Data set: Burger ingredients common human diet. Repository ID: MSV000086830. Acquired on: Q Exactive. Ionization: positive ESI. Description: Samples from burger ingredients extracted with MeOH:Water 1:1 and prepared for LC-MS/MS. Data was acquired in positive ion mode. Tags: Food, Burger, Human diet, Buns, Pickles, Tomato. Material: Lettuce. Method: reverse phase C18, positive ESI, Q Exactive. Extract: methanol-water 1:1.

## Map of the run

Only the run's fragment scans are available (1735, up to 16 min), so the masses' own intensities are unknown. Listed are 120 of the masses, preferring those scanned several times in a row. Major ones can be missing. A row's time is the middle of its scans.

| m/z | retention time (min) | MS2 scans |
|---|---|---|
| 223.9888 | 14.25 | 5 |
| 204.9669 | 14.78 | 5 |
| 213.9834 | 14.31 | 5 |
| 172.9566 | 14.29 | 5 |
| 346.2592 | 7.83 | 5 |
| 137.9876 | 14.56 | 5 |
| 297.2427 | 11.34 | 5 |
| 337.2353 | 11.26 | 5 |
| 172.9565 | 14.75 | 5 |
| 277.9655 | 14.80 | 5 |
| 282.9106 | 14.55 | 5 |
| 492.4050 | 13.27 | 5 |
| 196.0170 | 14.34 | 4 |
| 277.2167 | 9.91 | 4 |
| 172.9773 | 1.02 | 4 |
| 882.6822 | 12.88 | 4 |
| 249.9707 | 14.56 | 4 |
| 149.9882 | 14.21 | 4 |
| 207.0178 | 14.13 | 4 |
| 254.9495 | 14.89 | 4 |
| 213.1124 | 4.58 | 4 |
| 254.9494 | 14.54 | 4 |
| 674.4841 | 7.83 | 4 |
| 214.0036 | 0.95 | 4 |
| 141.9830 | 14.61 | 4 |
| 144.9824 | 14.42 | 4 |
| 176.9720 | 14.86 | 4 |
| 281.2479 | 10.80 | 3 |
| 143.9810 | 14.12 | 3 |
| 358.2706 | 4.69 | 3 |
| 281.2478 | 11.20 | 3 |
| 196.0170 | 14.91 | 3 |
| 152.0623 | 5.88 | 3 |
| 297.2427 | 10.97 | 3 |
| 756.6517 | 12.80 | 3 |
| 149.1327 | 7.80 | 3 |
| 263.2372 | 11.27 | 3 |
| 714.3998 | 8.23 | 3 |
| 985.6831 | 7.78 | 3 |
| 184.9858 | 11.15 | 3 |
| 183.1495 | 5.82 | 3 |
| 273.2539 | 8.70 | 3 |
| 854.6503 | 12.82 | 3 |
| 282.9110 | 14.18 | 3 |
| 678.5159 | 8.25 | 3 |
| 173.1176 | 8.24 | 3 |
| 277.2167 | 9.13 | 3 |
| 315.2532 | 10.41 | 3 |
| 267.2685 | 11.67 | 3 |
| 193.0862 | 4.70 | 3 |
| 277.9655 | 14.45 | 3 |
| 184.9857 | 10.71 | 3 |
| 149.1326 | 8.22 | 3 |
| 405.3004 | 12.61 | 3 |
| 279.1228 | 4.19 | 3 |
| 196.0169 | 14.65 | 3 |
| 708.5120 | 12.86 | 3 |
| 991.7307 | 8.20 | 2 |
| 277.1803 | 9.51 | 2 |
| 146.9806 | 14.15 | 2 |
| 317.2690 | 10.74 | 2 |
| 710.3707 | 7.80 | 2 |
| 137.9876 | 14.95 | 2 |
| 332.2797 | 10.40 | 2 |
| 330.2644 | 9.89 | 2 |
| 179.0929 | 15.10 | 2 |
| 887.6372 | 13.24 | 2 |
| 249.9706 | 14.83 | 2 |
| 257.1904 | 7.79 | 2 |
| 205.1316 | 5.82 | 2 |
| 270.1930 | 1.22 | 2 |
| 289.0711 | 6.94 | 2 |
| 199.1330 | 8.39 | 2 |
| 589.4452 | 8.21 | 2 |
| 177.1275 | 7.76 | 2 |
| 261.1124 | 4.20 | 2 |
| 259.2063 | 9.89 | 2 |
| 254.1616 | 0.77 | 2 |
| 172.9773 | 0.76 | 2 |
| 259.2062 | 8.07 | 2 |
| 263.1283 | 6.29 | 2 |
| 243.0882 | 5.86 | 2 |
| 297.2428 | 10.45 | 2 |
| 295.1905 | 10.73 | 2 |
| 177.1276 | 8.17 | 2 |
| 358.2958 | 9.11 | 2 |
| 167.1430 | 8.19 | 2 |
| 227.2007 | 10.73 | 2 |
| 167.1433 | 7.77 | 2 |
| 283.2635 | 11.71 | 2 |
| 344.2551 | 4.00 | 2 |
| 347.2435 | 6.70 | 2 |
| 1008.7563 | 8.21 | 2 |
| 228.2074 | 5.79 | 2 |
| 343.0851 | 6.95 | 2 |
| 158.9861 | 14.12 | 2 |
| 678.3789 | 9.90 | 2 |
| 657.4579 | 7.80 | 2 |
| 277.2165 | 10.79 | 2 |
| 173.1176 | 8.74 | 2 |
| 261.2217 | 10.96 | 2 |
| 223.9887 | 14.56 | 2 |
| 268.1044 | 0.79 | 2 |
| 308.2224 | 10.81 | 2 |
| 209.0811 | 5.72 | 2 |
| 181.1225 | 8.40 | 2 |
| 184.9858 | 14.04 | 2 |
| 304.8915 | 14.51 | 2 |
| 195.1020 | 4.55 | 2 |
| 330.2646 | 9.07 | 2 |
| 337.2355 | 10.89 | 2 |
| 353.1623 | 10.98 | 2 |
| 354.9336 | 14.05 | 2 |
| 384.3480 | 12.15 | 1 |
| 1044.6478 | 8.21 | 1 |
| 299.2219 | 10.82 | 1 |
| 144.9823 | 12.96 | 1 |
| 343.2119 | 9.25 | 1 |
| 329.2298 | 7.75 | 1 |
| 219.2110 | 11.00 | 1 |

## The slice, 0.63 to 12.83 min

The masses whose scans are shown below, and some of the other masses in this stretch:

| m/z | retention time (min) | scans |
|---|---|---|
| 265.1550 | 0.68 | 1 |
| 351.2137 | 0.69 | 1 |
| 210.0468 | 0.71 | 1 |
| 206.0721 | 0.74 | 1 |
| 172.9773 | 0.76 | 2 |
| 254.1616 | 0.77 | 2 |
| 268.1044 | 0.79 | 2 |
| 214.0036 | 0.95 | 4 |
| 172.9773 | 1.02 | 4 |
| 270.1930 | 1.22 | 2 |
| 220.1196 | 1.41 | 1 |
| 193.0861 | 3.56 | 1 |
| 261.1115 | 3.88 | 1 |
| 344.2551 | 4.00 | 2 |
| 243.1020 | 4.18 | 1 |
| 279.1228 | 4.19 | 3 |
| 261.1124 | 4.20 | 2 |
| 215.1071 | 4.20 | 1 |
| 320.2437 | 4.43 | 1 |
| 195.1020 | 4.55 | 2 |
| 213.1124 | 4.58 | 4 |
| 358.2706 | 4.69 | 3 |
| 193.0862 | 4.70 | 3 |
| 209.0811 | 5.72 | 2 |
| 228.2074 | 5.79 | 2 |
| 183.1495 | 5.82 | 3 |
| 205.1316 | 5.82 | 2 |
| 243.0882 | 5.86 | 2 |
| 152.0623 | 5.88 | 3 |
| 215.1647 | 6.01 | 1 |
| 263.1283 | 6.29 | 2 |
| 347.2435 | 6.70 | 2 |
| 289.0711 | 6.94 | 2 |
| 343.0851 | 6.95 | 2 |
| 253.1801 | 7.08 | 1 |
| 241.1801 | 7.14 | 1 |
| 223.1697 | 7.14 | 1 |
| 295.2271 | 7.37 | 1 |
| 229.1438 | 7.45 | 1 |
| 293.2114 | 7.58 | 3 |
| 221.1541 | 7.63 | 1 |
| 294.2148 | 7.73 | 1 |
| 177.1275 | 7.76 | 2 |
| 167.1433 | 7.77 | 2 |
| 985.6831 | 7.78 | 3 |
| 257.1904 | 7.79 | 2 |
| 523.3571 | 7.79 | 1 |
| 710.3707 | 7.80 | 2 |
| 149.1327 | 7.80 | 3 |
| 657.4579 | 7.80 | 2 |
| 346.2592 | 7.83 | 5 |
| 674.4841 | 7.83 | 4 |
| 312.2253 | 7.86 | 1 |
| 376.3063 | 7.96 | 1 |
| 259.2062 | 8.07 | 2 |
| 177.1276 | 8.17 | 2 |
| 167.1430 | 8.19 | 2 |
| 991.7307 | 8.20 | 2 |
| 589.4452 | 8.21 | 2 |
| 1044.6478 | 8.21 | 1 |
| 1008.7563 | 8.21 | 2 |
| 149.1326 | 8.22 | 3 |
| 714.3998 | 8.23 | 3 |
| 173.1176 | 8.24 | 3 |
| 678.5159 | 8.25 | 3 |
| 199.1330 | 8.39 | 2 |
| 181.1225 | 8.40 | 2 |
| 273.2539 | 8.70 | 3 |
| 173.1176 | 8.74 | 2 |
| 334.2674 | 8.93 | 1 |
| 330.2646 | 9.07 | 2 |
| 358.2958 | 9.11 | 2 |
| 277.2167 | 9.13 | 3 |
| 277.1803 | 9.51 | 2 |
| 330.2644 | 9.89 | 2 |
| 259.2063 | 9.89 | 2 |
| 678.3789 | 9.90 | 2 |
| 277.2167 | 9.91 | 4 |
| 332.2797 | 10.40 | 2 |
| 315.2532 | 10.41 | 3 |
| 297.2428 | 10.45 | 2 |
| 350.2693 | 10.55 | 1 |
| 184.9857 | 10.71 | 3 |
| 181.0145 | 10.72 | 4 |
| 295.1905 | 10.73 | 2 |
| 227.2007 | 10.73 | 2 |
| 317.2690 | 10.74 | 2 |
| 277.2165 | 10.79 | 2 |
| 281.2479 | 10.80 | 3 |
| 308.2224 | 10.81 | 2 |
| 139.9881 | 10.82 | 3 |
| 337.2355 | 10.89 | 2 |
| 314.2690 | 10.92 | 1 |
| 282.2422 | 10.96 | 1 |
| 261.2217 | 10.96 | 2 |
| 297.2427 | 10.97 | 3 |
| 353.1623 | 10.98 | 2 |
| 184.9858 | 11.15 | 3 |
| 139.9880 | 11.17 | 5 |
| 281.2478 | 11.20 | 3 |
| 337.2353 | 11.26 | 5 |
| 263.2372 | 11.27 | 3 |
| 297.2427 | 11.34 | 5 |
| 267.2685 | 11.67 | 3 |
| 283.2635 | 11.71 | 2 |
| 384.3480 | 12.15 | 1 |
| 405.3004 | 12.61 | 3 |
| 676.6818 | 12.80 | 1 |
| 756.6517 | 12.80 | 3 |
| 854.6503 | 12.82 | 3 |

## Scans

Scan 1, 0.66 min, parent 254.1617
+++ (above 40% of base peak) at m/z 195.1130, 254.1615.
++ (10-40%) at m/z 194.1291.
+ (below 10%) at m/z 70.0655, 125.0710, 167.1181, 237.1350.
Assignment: Ion formula C11H20N5O2+; adduct and structure open. Class: Carboxylic acids and derivatives.
Fragment ions:
  m/z 254.1615 precursor
  m/z 237.1350 C11H17N4O2+
  m/z 195.1130 C10H15N2O2+
  m/z 194.1291 C10H16N3O+
  m/z 167.1181 C9H15N2O+

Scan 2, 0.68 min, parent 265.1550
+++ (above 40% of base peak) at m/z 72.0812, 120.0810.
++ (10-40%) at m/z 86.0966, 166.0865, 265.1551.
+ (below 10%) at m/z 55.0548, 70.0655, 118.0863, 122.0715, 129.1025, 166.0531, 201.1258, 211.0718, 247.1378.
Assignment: Ion formula C14H21N2O3+; adduct and structure open. Class: Carboxylic acids and derivatives.
Fragment ions:
  m/z 265.1551 precursor
  m/z 166.0865 C9H12NO2+
  m/z 120.0810 C8H10N+
  m/z 118.0863 C5H12NO2+
  m/z 86.0966 C5H12N+
  m/z 72.0812 C4H10N+
  m/z 70.0655 C4H8N+
  m/z 55.0548 C4H7+

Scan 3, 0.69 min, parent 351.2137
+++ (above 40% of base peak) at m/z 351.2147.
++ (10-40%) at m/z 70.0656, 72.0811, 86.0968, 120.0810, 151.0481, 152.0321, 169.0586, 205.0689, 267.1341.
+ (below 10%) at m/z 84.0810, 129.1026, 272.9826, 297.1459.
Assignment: By mass alone: 129.1026 C6H13N2O+, 120.0810 C8H10N+, 86.0968 C5H12N+, 84.0810 C5H10N+, 72.0811 C4H10N+, 70.0656 C4H8N+.

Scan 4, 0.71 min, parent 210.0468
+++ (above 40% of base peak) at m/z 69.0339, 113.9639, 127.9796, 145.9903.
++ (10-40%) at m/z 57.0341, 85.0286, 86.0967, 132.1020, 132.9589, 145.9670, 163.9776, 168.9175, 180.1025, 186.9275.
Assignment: By mass alone: 85.0286 C4H5O2+.

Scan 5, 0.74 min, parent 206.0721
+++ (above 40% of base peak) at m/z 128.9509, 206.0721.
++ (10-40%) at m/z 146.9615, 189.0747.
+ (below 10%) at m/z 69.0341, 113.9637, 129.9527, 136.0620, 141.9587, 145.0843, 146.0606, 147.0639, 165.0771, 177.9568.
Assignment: Not annotated.

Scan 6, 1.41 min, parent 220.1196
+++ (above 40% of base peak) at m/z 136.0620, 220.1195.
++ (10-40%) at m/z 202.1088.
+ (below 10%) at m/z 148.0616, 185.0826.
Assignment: Ion formula C10H14N5O+; adduct and structure open.
Fragment ions:
  m/z 220.1195 precursor
  m/z 202.1088 C10H12N5+
  m/z 185.0826 C10H9N4+
  m/z 136.0620 C5H6N5+

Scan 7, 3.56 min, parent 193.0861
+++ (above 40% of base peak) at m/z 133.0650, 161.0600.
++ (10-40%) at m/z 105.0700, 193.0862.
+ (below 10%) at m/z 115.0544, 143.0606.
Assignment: Ion formula C11H13O3+; adduct and structure open. Class: Phenols.
Fragment ions:
  m/z 193.0862 precursor
  m/z 161.0600 C10H9O2+
  m/z 133.0650 C9H9O+
  m/z 115.0544 C9H7+
  m/z 105.0700 C8H9+

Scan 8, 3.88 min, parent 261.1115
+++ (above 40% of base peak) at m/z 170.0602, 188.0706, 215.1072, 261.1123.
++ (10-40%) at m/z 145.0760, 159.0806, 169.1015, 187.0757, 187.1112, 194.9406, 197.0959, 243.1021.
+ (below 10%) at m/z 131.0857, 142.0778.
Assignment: Ion formula C15H17O4+; adduct and structure open.

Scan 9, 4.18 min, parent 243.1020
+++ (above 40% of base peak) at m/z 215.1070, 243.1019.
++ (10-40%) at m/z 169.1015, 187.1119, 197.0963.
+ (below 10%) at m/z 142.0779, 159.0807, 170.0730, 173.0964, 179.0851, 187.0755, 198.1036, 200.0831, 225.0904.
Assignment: Ion formula C15H15O3+; adduct and structure open.
Fragment ions:
  m/z 243.1019 precursor
  m/z 225.0904 C15H13O2+
  m/z 215.1070 C14H15O2+
  m/z 200.0831 C13H12O2+•
  m/z 198.1036 C14H14O+•
  m/z 197.0963 C14H13O+
  m/z 187.1119 C13H15O+
  m/z 187.0755 C12H11O2+
  m/z 179.0851 C14H11+
  m/z 173.0964 C12H13O+
  m/z 170.0730 C12H10O+•
  m/z 169.1015 C13H13+
  m/z 159.0807 C11H11O+
  m/z 142.0779 C11H10+•

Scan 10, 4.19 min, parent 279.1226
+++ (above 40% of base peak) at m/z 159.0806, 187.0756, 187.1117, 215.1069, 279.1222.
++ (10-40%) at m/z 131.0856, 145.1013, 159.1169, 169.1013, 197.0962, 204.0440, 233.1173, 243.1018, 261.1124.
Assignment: Likely formula C15H18O5 ([M+H]+, ion C15H19O5+). Class: Prenol lipids.
Fragment ions:
  m/z 279.1222 precursor
  m/z 261.1124 C15H17O4+
  m/z 243.1018 C15H15O3+
  m/z 233.1173 C14H17O3+
  m/z 215.1069 C14H15O2+
  m/z 197.0962 C14H13O+
  m/z 187.1117 C13H15O+
  m/z 187.0756 C12H11O2+
  m/z 169.1013 C13H13+
  m/z 159.1169 C12H15+
  m/z 159.0806 C11H11O+
  m/z 145.1013 C11H13+
  m/z 131.0856 C10H11+

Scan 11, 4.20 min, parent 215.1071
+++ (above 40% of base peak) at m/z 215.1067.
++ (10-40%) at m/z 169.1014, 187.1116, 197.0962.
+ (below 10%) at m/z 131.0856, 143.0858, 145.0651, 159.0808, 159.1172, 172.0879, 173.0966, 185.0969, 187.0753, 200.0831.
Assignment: Ion formula C14H15O2+; adduct and structure open.
Fragment ions:
  m/z 215.1067 precursor
  m/z 200.0831 C13H12O2+•
  m/z 197.0962 C14H13O+
  m/z 187.1116 C13H15O+
  m/z 187.0753 C12H11O2+
  m/z 185.0969 C13H13O+
  m/z 173.0966 C12H13O+
  m/z 172.0879 C12H12O+•
  m/z 169.1014 C13H13+
  m/z 159.1172 C12H15+
  m/z 159.0808 C11H11O+
  m/z 145.0651 C10H9O+
  m/z 143.0858 C11H11+
  m/z 131.0856 C10H11+

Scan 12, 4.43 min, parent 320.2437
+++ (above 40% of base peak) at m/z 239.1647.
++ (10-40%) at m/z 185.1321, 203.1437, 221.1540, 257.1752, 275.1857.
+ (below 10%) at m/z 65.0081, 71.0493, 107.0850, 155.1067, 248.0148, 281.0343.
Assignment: Likely formula C16H30O5 ([M+NH4]+, ion C16H34NO5+).
Fragment ions:
  m/z 275.1857 C14H27O5+
  m/z 257.1752 C14H25O4+
  m/z 239.1647 C14H23O3+
  m/z 221.1540 C14H21O2+
  m/z 203.1437 C14H19O+
  m/z 155.1067 C9H15O2+
  m/z 107.0850 C8H11+
  m/z 71.0493 C4H7O+

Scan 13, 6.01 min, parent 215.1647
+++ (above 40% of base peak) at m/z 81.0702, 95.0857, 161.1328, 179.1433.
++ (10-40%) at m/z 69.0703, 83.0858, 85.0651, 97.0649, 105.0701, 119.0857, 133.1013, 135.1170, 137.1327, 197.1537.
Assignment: Likely formula C12H22O3 ([M+H]+, ion C12H23O3+).
Fragment ions:
  m/z 197.1537 C12H21O2+
  m/z 179.1433 C12H19O+
  m/z 161.1328 C12H17+
  m/z 137.1327 C10H17+
  m/z 135.1170 C10H15+
  m/z 133.1013 C10H13+
  m/z 119.0857 C9H11+
  m/z 105.0701 C8H9+
  m/z 97.0649 C6H9O+
  m/z 95.0857 C7H11+
  m/z 85.0651 C5H9O+
  m/z 83.0858 C6H11+
  m/z 81.0702 C6H9+
  m/z 69.0703 C5H9+

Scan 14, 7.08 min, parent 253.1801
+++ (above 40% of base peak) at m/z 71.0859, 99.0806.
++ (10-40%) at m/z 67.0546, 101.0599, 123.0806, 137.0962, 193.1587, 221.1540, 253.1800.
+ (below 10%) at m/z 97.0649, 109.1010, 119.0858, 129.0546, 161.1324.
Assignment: Ion formula C15H25O3+; adduct and structure open.
Fragment ions:
  m/z 253.1800 precursor
  m/z 221.1540 C14H21O2+
  m/z 193.1587 C13H21O+
  m/z 161.1324 C12H17+
  m/z 137.0962 C9H13O+
  m/z 129.0546 C6H9O3+
  m/z 123.0806 C8H11O+
  m/z 119.0858 C9H11+
  m/z 109.1010 C8H13+
  m/z 101.0599 C5H9O2+
  m/z 99.0806 C6H11O+
  m/z 97.0649 C6H9O+
  m/z 71.0859 C5H11+
  m/z 67.0546 C5H7+

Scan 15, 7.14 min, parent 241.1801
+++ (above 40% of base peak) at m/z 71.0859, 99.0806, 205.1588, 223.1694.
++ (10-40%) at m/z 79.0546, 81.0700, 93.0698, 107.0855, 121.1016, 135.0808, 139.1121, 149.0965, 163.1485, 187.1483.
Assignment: Tentatively the lipid FA 14:2;O (C14H24O3, [M+H]+).
Fragment ions:
  m/z 223.1694 C14H23O2+
  m/z 205.1588 C14H21O+
  m/z 187.1483 C14H19+
  m/z 163.1485 C12H19+
  m/z 139.1121 C9H15O+
  m/z 107.0855 C8H11+
  m/z 99.0806 C6H11O+
  m/z 93.0698 C7H9+
  m/z 81.0700 C6H9+
  m/z 79.0546 C6H7+
  m/z 71.0859 C5H11+

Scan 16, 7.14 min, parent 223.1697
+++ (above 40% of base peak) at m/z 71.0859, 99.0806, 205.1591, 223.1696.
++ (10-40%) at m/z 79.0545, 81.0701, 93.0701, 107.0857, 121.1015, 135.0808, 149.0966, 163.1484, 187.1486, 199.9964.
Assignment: Comes out with scan 15, and the two masses fit one molecule, C14H24O3, as [M+H]+ there and [M+H-H2O]+ here. The ion is then C14H23O2+.
Fragment ions:
  m/z 223.1696 precursor
  m/z 205.1591 C14H21O+
  m/z 187.1486 C14H19+
  m/z 163.1484 C12H19+
  m/z 149.0966 C10H13O+
  m/z 135.0808 C9H11O+
  m/z 107.0857 C8H11+
  m/z 99.0806 C6H11O+
  m/z 93.0701 C7H9+
  m/z 81.0701 C6H9+
  m/z 79.0545 C6H7+
  m/z 71.0859 C5H11+

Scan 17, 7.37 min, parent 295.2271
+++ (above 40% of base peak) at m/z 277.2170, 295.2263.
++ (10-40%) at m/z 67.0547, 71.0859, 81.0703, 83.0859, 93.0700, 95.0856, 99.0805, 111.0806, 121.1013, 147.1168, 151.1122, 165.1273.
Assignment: Ion formula C18H31O3+; adduct and structure open.
Fragment ions:
  m/z 295.2263 precursor
  m/z 277.2170 C18H29O2+
  m/z 165.1273 C11H17O+
  m/z 151.1122 C10H15O+
  m/z 147.1168 C11H15+
  m/z 111.0806 C7H11O+
  m/z 99.0805 C6H11O+
  m/z 95.0856 C7H11+
  m/z 93.0700 C7H9+
  m/z 83.0859 C6H11+
  m/z 81.0703 C6H9+
  m/z 71.0859 C5H11+
  m/z 67.0547 C5H7+

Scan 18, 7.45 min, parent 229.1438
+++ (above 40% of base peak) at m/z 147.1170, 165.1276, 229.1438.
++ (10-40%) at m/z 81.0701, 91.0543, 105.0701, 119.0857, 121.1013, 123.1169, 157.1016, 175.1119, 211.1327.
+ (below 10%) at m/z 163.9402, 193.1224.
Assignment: Tentative: FA 12:2;O2 (C12H20O4, [M+H]+). Compound class: fatty acid.
Fragment ions:
  m/z 229.1438 precursor
  m/z 193.1224 C12H17O2+
  m/z 175.1119 C12H15O+
  m/z 165.1276 C11H17O+
  m/z 157.1016 C12H13+
  m/z 147.1170 C11H15+
  m/z 123.1169 C9H15+
  m/z 119.0857 C9H11+
  m/z 105.0701 C8H9+
  m/z 91.0543 C7H7+
  m/z 81.0701 C6H9+

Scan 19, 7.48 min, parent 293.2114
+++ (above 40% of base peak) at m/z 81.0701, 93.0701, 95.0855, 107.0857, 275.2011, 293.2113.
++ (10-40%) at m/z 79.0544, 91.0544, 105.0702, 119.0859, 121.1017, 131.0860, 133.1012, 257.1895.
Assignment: Ion formula C18H29O3+; adduct and structure open.
Fragment ions:
  m/z 293.2113 precursor
  m/z 275.2011 C18H27O2+
  m/z 257.1895 C18H25O+
  m/z 133.1012 C10H13+
  m/z 131.0860 C10H11+
  m/z 119.0859 C9H11+
  m/z 107.0857 C8H11+
  m/z 105.0702 C8H9+
  m/z 95.0855 C7H11+
  m/z 93.0701 C7H9+
  m/z 91.0544 C7H7+
  m/z 81.0701 C6H9+
  m/z 79.0544 C6H7+

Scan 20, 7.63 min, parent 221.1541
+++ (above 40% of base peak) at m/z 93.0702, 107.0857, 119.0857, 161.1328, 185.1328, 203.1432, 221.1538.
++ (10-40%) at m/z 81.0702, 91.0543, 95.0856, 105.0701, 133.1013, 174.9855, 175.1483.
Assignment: Ion formula C14H21O2+; adduct and structure open.
Fragment ions:
  m/z 221.1538 precursor
  m/z 203.1432 C14H19O+
  m/z 185.1328 C14H17+
  m/z 175.1483 C13H19+
  m/z 161.1328 C12H17+
  m/z 133.1013 C10H13+
  m/z 119.0857 C9H11+
  m/z 107.0857 C8H11+
  m/z 105.0701 C8H9+
  m/z 95.0856 C7H11+
  m/z 93.0702 C7H9+
  m/z 91.0543 C7H7+
  m/z 81.0702 C6H9+

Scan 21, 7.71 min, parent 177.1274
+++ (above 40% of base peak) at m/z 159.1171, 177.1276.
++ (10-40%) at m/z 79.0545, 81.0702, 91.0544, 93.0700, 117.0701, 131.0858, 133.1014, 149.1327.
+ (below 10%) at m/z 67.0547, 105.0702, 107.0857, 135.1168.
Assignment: Ion formula C12H17O+; adduct and structure open.
Fragment ions:
  m/z 177.1276 precursor
  m/z 159.1171 C12H15+
  m/z 149.1327 C11H17+
  m/z 135.1168 C10H15+
  m/z 133.1014 C10H13+
  m/z 131.0858 C10H11+
  m/z 117.0701 C9H9+
  m/z 107.0857 C8H11+
  m/z 105.0702 C8H9+
  m/z 93.0700 C7H9+
  m/z 91.0544 C7H7+
  m/z 81.0702 C6H9+
  m/z 79.0545 C6H7+
  m/z 67.0547 C5H7+

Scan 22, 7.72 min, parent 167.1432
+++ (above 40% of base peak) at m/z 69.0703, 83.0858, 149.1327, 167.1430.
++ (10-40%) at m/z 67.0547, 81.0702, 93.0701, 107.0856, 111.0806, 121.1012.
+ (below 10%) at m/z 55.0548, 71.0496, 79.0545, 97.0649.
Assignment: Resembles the [M+H-2H2O]+ spectrum of 12-Hydroxy lauric acid (O=C(O)CCCCCCCCCCCO, m/z 181.1587); the precursor differs by -CH2. That gives C11H19O+.
Fragment ions:
  m/z 167.1430 precursor
  m/z 149.1327 C11H17+
  m/z 111.0806 C7H11O+
  m/z 107.0856 C8H11+
  m/z 97.0649 C6H9O+
  m/z 93.0701 C7H9+
  m/z 83.0858 C6H11+
  m/z 81.0702 C6H9+
  m/z 79.0545 C6H7+
  m/z 71.0496 C4H7O+
  m/z 69.0703 C5H9+
  m/z 67.0547 C5H7+
  m/z 55.0548 C4H7+

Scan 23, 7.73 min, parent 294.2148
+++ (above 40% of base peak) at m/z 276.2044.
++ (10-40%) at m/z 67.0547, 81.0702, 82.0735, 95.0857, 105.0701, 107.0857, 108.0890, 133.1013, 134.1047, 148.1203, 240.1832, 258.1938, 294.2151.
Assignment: Ion formula C18H29O3+; adduct and structure open. The selected precursor is its M+1 isotope peak.

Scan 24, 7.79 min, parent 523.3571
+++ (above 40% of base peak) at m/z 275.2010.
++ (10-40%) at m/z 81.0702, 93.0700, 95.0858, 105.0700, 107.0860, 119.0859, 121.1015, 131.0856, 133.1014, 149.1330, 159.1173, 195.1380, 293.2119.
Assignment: By mass alone: 159.1173 C12H15+, 149.1330 C11H17+, 133.1014 C10H13+, 131.0856 C10H11+, 119.0859 C9H11+, 107.0860 C8H11+, 105.0700 C8H9+, 95.0858 C7H11+, 93.0700 C7H9+, 81.0702 C6H9+. Formula candidates: C37H47O2+ 0.42.

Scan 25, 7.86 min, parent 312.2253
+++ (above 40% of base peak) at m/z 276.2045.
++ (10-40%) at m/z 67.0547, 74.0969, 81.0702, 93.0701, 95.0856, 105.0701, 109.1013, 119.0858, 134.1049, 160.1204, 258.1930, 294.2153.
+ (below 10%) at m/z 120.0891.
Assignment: Ion formula C18H31O4+; adduct and structure open. The selected precursor is its M+1 isotope peak.

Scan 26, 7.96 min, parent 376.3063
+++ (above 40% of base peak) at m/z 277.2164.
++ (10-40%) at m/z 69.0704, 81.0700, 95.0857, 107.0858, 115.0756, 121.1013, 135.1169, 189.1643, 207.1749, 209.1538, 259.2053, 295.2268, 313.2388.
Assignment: Likely formula C20H38O5 ([M+NH4]+, ion C20H42NO5+).
Fragment ions:
  m/z 313.2388 C18H33O4+
  m/z 295.2268 C18H31O3+
  m/z 277.2164 C18H29O2+
  m/z 259.2053 C18H27O+
  m/z 189.1643 C14H21+
  m/z 135.1169 C10H15+
  m/z 115.0756 C6H11O2+
  m/z 107.0858 C8H11+
  m/z 95.0857 C7H11+
  m/z 81.0700 C6H9+
  m/z 69.0704 C5H9+

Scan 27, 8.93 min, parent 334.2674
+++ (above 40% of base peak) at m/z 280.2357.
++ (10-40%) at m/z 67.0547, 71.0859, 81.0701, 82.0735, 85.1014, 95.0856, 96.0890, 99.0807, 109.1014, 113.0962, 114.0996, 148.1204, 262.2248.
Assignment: Ion formula probably C18H37O5+. The selected precursor is its M+1 isotope peak.

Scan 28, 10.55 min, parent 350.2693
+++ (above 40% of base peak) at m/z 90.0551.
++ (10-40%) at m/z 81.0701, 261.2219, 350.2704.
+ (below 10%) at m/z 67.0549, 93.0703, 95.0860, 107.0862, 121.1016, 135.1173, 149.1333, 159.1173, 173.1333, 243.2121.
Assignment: Tentatively the lipid FA 18:3 amide of alanine (C21H35NO3, [M+H]+).
Fragment ions:
  m/z 350.2704 precursor
  m/z 261.2219 C18H29O+
  m/z 173.1333 C13H17+
  m/z 149.1333 C11H17+
  m/z 135.1173 C10H15+
  m/z 95.0860 C7H11+
  m/z 93.0703 C7H9+
  m/z 90.0551 C3H8NO2+
  m/z 81.0701 C6H9+
  m/z 67.0549 C5H7+

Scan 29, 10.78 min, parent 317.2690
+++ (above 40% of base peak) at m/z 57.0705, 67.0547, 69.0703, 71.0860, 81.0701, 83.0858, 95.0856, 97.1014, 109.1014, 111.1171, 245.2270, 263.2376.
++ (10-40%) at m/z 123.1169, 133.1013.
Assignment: Level 3: C18H36O4 | [M+H]+ | 9,10-Dihydroxystearic acid or isomer | CCCCCCCCC(O)C(O)CCCCCCCC(=O)O Lipid shorthand: FA 18:0;O2. The spectrum does not place double bonds or branches.
Fragment ions:
  m/z 263.2376 C18H31O+
  m/z 109.1014 C8H13+
  m/z 97.1014 C7H13+
  m/z 95.0856 C7H11+
  m/z 83.0858 C6H11+
  m/z 81.0701 C6H9+
  m/z 71.0860 C5H11+
  m/z 69.0703 C5H9+
  m/z 67.0547 C5H7+
  m/z 57.0705 C4H9+

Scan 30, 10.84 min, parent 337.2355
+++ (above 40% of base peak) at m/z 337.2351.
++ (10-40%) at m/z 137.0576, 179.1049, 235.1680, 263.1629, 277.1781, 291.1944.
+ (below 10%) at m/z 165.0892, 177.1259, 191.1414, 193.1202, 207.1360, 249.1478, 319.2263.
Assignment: Likely formula C18H34O4 ([M+Na]+, ion C18H34NaO4+).
Fragment ions:
  m/z 337.2351 precursor
  m/z 291.1944 C16H28NaO3+
  m/z 277.1781 C15H26NaO3+
  m/z 263.1629 C14H24NaO3+
  m/z 235.1680 C13H24NaO2+
  m/z 207.1360 C11H20NaO2+
  m/z 193.1202 C10H18NaO2+
  m/z 191.1414 C11H20NaO+
  m/z 179.1049 C9H16NaO2+
  m/z 177.1259 C10H18NaO+
  m/z 165.0892 C8H14NaO2+
  m/z 137.0576 C6H10NaO2+

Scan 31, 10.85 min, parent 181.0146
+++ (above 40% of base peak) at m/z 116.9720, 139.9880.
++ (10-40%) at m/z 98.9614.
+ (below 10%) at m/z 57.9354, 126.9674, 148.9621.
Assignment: Likely inorganic or metal-containing ion.

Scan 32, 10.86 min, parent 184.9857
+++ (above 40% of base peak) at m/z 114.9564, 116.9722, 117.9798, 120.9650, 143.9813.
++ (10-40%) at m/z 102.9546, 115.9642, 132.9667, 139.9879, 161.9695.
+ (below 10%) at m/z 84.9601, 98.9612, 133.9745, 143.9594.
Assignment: Likely inorganic or metal-containing ion.

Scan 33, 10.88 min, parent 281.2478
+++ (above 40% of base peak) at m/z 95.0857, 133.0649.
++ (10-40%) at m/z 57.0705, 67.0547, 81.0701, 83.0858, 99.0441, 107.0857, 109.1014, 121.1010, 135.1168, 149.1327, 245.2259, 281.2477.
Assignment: Appears at about the same time as scan 29, and together they fit one molecule, C18H36O4, as [M+H]+ there and [M+H-2H2O]+ here. So this ion is probably C18H33O2+.
Fragment ions:
  m/z 281.2477 precursor
  m/z 245.2259 C18H29+
  m/z 149.1327 C11H17+
  m/z 135.1168 C10H15+
  m/z 109.1014 C8H13+
  m/z 107.0857 C8H11+
  m/z 99.0441 C5H7O2+
  m/z 95.0857 C7H11+
  m/z 83.0858 C6H11+
  m/z 81.0701 C6H9+
  m/z 67.0547 C5H7+
  m/z 57.0705 C4H9+

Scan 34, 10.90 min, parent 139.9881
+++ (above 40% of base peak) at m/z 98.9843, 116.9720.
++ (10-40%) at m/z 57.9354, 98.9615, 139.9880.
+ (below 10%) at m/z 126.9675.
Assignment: Likely inorganic or metal-containing ion.

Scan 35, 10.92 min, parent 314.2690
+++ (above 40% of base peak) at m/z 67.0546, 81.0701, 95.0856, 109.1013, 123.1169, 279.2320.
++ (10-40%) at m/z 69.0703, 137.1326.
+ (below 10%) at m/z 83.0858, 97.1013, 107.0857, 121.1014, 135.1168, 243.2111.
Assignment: Tentatively the lipid FA 18:2;O (C18H32O3, [M+NH4]+).
Fragment ions:
  m/z 279.2320 C18H31O2+
  m/z 243.2111 C18H27+
  m/z 137.1326 C10H17+
  m/z 135.1168 C10H15+
  m/z 123.1169 C9H15+
  m/z 109.1013 C8H13+
  m/z 107.0857 C8H11+
  m/z 97.1013 C7H13+
  m/z 95.0856 C7H11+
  m/z 83.0858 C6H11+
  m/z 81.0701 C6H9+
  m/z 69.0703 C5H9+
  m/z 67.0546 C5H7+

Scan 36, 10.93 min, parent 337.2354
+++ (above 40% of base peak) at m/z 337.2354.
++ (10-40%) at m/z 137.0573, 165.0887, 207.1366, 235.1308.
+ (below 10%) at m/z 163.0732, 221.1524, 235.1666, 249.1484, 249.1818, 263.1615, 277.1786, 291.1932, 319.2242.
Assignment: Ion formula probably C18H34NaO4+.
Fragment ions:
  m/z 337.2354 precursor
  m/z 319.2242 C18H32NaO3+
  m/z 291.1932 C16H28NaO3+
  m/z 277.1786 C15H26NaO3+
  m/z 263.1615 C14H24NaO3+
  m/z 235.1666 C13H24NaO2+
  m/z 235.1308 C12H20NaO3+
  m/z 221.1524 C12H22NaO2+
  m/z 207.1366 C11H20NaO2+
  m/z 165.0887 C8H14NaO2+
  m/z 163.0732 C8H12NaO2+
  m/z 137.0573 C6H10NaO2+

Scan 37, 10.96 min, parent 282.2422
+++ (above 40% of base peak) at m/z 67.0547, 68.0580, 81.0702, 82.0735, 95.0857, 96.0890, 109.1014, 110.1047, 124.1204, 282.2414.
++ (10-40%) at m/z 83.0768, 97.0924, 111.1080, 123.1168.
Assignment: By mass alone: 123.1168 C9H15+, 109.1014 C8H13+, 95.0857 C7H11+, 81.0702 C6H9+, 67.0547 C5H7+.

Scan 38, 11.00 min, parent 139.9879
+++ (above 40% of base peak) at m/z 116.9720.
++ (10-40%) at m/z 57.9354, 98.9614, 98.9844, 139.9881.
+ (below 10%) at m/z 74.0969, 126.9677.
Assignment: Likely inorganic or metal-containing ion.

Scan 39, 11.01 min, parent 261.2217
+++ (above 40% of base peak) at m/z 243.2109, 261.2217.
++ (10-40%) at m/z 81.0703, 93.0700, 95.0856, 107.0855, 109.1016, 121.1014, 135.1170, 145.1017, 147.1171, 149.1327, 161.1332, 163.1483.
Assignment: Appears at about the same time as scan 35, and together they fit one molecule, C18H32O3, as [M+NH4]+ there and [M+H-2H2O]+ here. From this scan alone: Tentatively the lipid FA 18:3 (C18H30O2, [M+H-H2O]+).
Fragment ions:
  m/z 261.2217 precursor
  m/z 243.2109 C18H27+
  m/z 163.1483 C12H19+
  m/z 161.1332 C12H17+
  m/z 149.1327 C11H17+
  m/z 147.1171 C11H15+
  m/z 145.1017 C11H13+
  m/z 135.1170 C10H15+
  m/z 109.1016 C8H13+
  m/z 107.0855 C8H11+
  m/z 95.0856 C7H11+
  m/z 93.0700 C7H9+
  m/z 81.0703 C6H9+

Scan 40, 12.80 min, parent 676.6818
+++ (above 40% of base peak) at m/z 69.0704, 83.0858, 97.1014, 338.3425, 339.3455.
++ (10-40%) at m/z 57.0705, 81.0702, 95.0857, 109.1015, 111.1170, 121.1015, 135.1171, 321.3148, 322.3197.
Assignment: Ion formula C44H87N2O2+; adduct and structure open. The selected precursor is its M+1 isotope peak.

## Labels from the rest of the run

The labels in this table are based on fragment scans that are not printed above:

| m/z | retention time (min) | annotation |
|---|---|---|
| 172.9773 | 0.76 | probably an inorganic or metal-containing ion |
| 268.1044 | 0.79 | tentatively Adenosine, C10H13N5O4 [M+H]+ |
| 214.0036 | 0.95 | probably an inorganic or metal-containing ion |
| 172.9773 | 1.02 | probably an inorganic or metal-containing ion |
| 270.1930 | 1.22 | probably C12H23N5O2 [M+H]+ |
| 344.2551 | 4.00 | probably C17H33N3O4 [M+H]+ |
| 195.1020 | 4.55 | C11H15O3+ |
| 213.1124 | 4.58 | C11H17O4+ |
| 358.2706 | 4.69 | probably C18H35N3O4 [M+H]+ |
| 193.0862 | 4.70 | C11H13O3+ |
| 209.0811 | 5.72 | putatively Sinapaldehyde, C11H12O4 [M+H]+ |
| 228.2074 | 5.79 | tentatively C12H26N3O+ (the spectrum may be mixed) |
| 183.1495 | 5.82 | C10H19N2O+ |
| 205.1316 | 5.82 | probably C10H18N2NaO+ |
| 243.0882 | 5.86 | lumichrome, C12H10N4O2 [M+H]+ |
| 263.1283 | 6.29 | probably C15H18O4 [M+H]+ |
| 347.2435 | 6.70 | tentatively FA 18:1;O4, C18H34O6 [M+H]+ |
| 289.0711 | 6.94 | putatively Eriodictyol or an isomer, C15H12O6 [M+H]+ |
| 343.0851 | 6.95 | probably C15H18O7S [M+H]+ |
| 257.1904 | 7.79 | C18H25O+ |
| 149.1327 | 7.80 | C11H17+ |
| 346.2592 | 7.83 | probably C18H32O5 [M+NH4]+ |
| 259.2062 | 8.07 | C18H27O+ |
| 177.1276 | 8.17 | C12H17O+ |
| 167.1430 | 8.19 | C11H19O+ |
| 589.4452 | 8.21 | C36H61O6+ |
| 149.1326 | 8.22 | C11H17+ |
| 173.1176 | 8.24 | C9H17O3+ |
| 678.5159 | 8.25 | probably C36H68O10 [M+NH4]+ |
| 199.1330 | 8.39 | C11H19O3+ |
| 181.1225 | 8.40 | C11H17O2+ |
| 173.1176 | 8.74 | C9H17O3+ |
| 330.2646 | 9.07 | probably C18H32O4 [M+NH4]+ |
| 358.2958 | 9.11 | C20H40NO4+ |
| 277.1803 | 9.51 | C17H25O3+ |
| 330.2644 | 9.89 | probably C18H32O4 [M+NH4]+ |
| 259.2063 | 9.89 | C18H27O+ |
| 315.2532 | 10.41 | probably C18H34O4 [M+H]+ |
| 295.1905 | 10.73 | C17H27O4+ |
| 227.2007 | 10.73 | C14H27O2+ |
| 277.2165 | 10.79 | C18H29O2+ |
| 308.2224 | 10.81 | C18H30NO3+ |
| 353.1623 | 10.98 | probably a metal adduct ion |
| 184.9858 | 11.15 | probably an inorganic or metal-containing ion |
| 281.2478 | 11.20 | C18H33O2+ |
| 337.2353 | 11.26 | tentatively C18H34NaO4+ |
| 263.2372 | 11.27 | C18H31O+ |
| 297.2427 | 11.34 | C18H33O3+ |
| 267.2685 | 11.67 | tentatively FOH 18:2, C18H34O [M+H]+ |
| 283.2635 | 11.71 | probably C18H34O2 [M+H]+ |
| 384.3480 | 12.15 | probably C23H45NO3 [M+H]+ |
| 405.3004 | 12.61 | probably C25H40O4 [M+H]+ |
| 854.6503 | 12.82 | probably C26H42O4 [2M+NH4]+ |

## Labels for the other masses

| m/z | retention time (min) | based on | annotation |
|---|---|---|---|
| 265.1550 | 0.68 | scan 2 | C14H21N2O3+ |
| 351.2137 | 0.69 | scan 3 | unlabelled |
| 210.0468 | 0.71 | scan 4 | unlabelled |
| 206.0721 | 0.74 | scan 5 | unlabelled |
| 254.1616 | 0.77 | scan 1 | C11H20N5O2+ |
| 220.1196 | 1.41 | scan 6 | C10H14N5O+ |
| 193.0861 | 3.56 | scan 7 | C11H13O3+ |
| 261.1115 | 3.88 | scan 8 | probably C15H17O4+ |
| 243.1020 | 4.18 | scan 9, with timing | probably [M+H-2H2O]+ of the molecule that gives 279.1228 (C15H18O5) |
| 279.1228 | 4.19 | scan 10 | probably C15H18O5 [M+H]+ |
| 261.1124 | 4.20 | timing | probably [M+H-H2O]+ of the molecule that gives 279.1228 (C15H18O5) |
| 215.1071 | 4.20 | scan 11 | C14H15O2+ |
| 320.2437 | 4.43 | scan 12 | probably C16H30O5 [M+NH4]+ |
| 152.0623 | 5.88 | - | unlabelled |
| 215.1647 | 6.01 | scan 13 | probably C12H22O3 [M+H]+ |
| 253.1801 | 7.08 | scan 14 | C15H25O3+ |
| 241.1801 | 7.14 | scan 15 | tentatively FA 14:2;O, C14H24O3 [M+H]+ |
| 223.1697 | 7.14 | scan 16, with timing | probably [M+H-H2O]+ of the molecule that gives 241.1801 (tentatively FA 14:2;O) |
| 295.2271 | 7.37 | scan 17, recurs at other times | C18H31O3+ (perhaps background, or a peak's tail) |
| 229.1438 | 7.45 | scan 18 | tentatively FA 12:2;O2 or an isomer, C12H20O4 [M+H]+ |
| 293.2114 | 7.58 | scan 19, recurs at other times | C18H29O3+ (perhaps background, or a peak's tail) |
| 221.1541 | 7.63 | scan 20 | C14H21O2+ |
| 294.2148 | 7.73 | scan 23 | perhaps an isotope peak of C18H29O3+ |
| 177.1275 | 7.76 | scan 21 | C12H17O+ |
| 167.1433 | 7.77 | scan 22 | C11H19O+ |
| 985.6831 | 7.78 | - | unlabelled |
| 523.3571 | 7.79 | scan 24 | unlabelled |
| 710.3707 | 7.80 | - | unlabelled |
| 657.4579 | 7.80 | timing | probably [2M+H]+ of the molecule that gives 346.2592 (C18H32O5) |
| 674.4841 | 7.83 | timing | probably [2M+NH4]+ of the molecule that gives 346.2592 (C18H32O5) |
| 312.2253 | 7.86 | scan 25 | perhaps an isotope peak of C18H31O4+ |
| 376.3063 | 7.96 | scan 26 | probably C20H38O5 [M+NH4]+ |
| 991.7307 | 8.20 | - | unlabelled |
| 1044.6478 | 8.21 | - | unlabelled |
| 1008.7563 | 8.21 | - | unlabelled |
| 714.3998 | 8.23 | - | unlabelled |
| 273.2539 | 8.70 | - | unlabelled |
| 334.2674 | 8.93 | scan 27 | perhaps an isotope peak of C18H37O5+ |
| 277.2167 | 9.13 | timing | probably [M+H-2H2O]+ of the molecule that gives 330.2646 (C18H32O4) |
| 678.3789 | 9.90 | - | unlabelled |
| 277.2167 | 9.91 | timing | probably [M+H-2H2O]+ of the molecule that gives 330.2644 (C18H32O4) |
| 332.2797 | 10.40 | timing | probably [M+NH4]+ of the molecule that gives 315.2532 (C18H34O4) |
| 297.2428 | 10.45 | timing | probably [M+H-H2O]+ of the molecule that gives 315.2532 (C18H34O4) |
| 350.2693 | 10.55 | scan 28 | tentatively FA 18:3 amide of alanine, C21H35NO3 [M+H]+ |
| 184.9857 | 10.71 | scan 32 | probably an inorganic or metal-containing ion |
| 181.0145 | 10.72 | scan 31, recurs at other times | probably an inorganic or metal-containing ion (perhaps background, or a peak's tail) |
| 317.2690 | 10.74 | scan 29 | tentatively 9,10-Dihydroxystearic acid or an isomer, C18H36O4 [M+H]+ |
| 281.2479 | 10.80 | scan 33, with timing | probably [M+H-2H2O]+ of the molecule that gives 317.2690 (tentatively 9,10-Dihydroxystearic acid or an isomer) |
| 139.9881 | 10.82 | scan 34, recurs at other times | probably an inorganic or metal-containing ion (perhaps background, or a peak's tail) |
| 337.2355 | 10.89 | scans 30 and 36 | probably C18H34O4 [M+Na]+ |
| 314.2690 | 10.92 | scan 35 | tentatively FA 18:2;O, C18H32O3 [M+NH4]+ |
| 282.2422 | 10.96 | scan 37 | unlabelled |
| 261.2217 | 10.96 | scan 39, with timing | tentatively FA 18:3, C18H30O2 [M+H-H2O]+, though it may just be [M+H-2H2O]+ of the molecule that gives 314.2690 (tentatively FA 18:2;O) |
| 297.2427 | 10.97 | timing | probably [M+H]+ of the molecule that gives 314.2690 (tentatively FA 18:2;O) |
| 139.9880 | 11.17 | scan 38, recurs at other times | probably an inorganic or metal-containing ion (perhaps background, or a peak's tail) |
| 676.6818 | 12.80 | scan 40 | perhaps an isotope peak of C44H87N2O2+ |
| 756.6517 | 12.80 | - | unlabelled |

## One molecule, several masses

- At 4.19 min, 3 masses probably come from one molecule, C15H18O5: 279.1228 [M+H]+, 261.1124 [M+H-H2O]+ and 243.1020 [M+H-2H2O]+.
- At 7.14 min, 2 masses probably come from one molecule, tentatively FA 14:2;O (C14H24O3): 241.1801 [M+H]+ and 223.1697 [M+H-H2O]+.
- At 7.83 min, 3 masses probably come from one molecule, C18H32O5: 346.2592 [M+NH4]+, 657.4579 [2M+H]+ and 674.4841 [2M+NH4]+.
- At 9.07 min, 2 masses probably come from one molecule, C18H32O4: 330.2646 [M+NH4]+ and 277.2167 [M+H-2H2O]+.
- At 9.89 min, 2 masses probably come from one molecule, C18H32O4: 330.2644 [M+NH4]+ and 277.2167 [M+H-2H2O]+.
- At 10.41 min, 3 masses probably come from one molecule, C18H34O4: 315.2532 [M+H]+, 332.2797 [M+NH4]+ and 297.2428 [M+H-H2O]+.
- At 10.74 min, 2 masses probably come from one molecule, tentatively 9,10-Dihydroxystearic acid or an isomer (C18H36O4): 317.2690 [M+H]+ and 281.2479 [M+H-2H2O]+.
- At 10.92 min, 2 masses probably come from one molecule, tentatively FA 18:2;O (C18H32O3): 314.2690 [M+NH4]+ and 297.2427 [M+H]+.